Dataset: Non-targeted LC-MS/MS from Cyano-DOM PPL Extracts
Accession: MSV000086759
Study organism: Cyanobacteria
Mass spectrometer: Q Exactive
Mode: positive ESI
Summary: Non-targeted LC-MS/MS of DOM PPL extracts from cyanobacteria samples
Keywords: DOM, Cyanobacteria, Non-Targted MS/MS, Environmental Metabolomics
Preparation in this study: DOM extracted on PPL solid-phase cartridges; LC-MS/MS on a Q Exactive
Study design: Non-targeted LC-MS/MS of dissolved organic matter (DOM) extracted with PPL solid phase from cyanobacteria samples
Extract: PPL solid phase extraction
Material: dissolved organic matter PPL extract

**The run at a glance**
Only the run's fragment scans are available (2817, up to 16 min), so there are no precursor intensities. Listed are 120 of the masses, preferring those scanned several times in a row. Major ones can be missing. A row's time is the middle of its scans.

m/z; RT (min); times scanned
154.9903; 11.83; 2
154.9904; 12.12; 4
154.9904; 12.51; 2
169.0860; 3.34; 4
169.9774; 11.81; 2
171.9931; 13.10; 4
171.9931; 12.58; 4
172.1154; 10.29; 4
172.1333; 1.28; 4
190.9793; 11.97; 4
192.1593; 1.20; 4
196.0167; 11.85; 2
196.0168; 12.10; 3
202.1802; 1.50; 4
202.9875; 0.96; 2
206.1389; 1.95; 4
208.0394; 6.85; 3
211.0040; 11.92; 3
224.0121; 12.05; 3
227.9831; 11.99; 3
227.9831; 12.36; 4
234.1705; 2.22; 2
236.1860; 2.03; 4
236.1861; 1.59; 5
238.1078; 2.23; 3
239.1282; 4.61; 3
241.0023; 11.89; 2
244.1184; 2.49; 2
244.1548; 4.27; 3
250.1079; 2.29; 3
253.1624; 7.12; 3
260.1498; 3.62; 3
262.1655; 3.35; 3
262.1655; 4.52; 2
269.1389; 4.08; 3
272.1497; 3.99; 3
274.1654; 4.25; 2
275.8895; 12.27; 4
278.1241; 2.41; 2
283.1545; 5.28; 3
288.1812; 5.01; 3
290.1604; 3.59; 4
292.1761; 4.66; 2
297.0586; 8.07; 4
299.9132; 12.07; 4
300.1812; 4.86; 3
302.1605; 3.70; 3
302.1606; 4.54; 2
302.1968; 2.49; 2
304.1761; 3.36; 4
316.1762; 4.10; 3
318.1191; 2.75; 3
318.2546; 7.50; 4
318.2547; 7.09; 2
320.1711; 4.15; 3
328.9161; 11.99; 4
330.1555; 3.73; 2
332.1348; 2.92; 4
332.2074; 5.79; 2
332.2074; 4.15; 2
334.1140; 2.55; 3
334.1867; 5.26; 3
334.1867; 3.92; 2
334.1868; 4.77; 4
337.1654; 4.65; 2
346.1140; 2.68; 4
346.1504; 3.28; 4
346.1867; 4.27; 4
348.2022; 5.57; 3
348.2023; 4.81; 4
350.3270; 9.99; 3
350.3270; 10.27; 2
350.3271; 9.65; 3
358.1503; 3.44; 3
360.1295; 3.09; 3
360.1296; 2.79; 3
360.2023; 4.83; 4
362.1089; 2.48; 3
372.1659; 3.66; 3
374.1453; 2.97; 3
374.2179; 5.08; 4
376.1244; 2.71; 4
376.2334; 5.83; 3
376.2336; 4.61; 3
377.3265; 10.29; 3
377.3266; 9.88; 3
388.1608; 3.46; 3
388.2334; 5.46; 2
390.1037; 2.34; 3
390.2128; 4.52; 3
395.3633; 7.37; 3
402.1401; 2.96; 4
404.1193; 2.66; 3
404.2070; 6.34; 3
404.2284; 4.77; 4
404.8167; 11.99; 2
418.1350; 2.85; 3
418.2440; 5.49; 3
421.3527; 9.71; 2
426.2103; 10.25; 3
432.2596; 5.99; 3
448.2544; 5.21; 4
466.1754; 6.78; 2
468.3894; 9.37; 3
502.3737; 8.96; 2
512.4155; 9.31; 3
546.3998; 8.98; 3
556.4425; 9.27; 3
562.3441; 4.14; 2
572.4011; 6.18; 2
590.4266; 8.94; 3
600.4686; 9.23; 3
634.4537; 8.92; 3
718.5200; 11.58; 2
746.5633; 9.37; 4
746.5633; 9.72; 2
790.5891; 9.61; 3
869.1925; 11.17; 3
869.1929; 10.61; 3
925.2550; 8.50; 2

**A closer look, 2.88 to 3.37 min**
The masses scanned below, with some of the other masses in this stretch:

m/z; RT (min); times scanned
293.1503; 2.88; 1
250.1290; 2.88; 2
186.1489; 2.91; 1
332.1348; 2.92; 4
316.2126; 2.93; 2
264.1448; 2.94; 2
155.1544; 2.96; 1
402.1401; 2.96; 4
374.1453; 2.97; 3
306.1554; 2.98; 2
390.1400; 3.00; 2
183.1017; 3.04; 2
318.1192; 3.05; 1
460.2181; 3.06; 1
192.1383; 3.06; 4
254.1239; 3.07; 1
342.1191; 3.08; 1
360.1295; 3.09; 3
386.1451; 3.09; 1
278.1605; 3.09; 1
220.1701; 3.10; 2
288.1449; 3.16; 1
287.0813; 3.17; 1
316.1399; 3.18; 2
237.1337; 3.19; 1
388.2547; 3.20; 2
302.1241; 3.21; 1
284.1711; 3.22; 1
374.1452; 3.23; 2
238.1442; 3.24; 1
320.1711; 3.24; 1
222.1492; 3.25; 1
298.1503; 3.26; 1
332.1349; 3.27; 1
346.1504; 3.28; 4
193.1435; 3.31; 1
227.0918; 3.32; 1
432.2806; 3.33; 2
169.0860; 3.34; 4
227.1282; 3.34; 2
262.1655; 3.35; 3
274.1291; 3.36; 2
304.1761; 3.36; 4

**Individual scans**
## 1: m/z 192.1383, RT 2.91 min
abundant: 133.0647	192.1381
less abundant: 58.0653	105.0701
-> The ion is C12H18NO+. Confidence 0.91.

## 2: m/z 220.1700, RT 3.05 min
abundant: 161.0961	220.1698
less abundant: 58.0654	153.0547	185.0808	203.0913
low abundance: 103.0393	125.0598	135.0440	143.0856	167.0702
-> The ion is C14H22NO+. Confidence 1.00.

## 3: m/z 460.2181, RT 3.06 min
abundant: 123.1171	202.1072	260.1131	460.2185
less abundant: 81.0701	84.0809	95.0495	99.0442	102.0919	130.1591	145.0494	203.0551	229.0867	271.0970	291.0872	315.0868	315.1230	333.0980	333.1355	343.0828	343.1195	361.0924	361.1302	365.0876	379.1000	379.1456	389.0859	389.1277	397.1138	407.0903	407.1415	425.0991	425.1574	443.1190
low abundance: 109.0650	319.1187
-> Formula candidates: C21H34NO10+ 0.35. Fragments with one fitting formula: 130.1591 C8H20N+, 123.1171 C9H15+, 99.0442 C5H7O2+, 84.0809 C5H10N+, 81.0701 C6H9+.

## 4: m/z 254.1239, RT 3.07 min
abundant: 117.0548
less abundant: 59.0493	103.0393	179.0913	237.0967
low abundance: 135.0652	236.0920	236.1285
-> C9H20NO7+; most likely C9H16O7 as [M+NH4]+. No structure assigned. Confidence 0.99. Class: Carboxylic acids and derivatives.

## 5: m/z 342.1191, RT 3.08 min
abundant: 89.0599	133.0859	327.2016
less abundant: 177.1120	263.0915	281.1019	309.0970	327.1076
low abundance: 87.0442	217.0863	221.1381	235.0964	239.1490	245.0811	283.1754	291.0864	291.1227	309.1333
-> The ion is C15H20NO8+. Another ion of the same compound would help confirm this. Confidence 0.97.

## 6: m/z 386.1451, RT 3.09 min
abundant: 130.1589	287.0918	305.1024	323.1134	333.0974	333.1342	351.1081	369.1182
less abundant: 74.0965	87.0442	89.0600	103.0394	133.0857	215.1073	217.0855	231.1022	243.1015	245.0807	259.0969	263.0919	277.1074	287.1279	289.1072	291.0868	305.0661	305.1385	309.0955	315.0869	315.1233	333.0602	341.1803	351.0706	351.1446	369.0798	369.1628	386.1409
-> The ion is C17H24NO9+. Confidence 1.00.

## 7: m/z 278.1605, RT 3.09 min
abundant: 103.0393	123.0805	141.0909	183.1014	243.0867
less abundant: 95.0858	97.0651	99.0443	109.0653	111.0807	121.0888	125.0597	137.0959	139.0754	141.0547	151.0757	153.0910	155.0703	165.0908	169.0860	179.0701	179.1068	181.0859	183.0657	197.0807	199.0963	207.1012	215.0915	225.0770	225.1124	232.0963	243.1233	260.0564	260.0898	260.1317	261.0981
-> C12H24NO6+; most likely C12H20O6 as [M+NH4]+. No structure assigned. Confidence 0.86.

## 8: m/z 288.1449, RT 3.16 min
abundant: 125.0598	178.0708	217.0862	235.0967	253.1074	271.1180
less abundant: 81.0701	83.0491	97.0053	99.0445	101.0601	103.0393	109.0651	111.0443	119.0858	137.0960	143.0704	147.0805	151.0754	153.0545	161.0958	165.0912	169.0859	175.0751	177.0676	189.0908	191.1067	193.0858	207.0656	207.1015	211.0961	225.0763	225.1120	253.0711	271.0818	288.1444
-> The ion is C13H22NO6+. Confidence 1.00.

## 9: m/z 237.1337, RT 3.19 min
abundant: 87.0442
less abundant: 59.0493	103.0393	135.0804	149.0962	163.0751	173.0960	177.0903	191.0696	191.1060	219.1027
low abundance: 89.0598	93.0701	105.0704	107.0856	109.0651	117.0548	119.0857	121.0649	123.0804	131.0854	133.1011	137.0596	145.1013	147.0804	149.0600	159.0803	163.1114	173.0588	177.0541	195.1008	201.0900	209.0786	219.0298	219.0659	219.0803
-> C10H21O6+; most likely C10H20O6 as [M+H]+. No structure assigned. Confidence 0.99.

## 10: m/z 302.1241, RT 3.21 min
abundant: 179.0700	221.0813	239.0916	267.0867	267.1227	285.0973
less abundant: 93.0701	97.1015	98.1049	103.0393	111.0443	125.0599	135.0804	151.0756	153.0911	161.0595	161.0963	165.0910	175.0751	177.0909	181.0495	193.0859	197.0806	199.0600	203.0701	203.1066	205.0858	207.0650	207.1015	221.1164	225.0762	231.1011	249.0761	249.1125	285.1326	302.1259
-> Tentative composition C13H20NO7+. Confidence 0.67.

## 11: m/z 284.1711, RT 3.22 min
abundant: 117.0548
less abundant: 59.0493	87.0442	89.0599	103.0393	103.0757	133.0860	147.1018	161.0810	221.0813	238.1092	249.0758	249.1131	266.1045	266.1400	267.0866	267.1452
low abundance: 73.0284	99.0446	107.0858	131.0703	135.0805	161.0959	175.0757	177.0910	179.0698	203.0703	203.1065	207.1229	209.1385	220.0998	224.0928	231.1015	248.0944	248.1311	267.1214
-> C11H26NO7+; most likely C11H22O7 as [M+NH4]+. No structure assigned. Confidence 0.96. Class: Carboxylic acids and derivatives.

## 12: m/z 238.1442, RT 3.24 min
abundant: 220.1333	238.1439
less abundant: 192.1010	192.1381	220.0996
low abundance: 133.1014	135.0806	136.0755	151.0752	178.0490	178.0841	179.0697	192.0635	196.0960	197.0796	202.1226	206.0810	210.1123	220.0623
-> C13H20NO3+; most likely C13H19NO3 as [M+H]+. No structure assigned. Confidence 0.90.

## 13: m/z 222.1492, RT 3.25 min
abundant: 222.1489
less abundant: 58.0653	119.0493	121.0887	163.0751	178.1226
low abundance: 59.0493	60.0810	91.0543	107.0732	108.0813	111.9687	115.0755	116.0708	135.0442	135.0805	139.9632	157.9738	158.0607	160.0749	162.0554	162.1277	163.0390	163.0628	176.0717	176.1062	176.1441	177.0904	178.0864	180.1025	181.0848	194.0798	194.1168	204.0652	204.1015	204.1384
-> The ion is C13H20NO2+. Confidence 0.99.

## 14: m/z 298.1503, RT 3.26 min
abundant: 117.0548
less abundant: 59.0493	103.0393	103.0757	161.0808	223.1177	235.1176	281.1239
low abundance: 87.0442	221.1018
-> The ion is C11H24NO8+. Confidence 1.00. Class: Carboxylic acids and derivatives.

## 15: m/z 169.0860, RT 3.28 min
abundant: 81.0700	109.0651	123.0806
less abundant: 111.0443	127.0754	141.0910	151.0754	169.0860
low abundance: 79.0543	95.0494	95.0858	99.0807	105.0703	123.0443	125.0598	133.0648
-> Level 3: related to the [M+H-H2O]+ ion of 3-hydroxy-4,6-nonadienoic acid, CCC=CC=CC(O)CC(=O)O, with +O (+15.9949 Da). That gives C9H13O3+. The formula is firmer than the structure.

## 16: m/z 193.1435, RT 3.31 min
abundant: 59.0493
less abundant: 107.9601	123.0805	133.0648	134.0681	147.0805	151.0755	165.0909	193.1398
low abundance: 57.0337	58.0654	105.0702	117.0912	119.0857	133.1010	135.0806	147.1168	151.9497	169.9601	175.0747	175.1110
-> C9H21O4+; most likely C9H20O4 as [M+H]+. No structure assigned. Confidence 0.96. Class: Organooxygen compounds.
Ranked candidates for C9H20O4 [M+H]+:
2-[2-(2-hydroxypropoxy)propoxy]propan-1-ol, CC(O)COC(C)COC(C)CO (33%)
3-[3-(3-hydroxypropoxy)propoxy]propan-1-ol, OCCCOCCCOCCCO (7%)
other (60%)

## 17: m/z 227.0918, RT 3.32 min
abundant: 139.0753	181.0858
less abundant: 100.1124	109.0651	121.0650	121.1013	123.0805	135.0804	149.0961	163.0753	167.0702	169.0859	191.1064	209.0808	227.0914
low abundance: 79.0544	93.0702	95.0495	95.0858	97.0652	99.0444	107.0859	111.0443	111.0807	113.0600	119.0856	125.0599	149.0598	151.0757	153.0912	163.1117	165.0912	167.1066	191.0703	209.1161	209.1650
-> C11H15O5+; most likely C11H14O5 as [M+H]+. No structure assigned. Confidence 0.95.

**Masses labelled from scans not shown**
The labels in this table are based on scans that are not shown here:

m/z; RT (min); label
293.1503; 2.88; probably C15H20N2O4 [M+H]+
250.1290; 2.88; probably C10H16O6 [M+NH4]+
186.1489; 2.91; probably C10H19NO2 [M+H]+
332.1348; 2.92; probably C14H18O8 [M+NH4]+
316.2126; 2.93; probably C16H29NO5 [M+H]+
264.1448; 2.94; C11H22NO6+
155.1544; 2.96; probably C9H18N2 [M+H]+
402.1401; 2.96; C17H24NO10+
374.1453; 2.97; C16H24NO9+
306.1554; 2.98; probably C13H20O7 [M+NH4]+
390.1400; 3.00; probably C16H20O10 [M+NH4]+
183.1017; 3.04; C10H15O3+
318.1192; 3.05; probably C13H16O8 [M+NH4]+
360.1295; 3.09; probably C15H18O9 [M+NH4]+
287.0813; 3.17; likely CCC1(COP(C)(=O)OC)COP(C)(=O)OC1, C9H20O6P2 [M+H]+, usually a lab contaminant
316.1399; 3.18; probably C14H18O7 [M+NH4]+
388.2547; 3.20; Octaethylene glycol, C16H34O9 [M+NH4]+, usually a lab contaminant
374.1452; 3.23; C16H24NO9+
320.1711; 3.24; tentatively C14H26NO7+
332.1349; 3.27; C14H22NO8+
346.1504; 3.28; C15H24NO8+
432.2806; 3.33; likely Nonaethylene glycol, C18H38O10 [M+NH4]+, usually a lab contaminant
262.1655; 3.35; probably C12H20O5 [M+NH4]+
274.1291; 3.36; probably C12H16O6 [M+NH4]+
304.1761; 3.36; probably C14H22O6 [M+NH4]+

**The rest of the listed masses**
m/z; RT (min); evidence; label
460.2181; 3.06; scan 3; no label
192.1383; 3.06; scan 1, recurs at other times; C12H18NO+ (perhaps background, or a peak's tail)
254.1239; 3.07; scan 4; probably C9H16O7 [M+NH4]+
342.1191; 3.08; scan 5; probably C15H20NO8+
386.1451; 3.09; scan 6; C17H24NO9+
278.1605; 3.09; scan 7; probably C12H20O6 [M+NH4]+
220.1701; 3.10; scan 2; C14H22NO+
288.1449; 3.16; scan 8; C13H22NO6+
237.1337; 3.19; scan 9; probably C10H20O6 [M+H]+
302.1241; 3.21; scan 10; tentatively C13H20NO7+
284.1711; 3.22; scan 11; probably C11H22O7 [M+NH4]+, in a PEG-type series, so probably a contaminant
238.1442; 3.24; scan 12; probably C13H19NO3 [M+H]+
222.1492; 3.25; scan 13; C13H20NO2+
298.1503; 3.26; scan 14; C11H24NO8+
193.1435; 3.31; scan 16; probably C9H20O4 [M+H]+
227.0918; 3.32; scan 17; probably C11H14O5 [M+H]+
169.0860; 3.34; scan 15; C9H13O3+
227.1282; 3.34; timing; probably [M+H-H2O]+ of the molecule that gives 262.1655 (C12H20O5)

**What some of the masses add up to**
- At 3.35 min, 2 masses probably come from one molecule, C12H20O5: 262.1655 [M+NH4]+ and 227.1282 [M+H-H2O]+.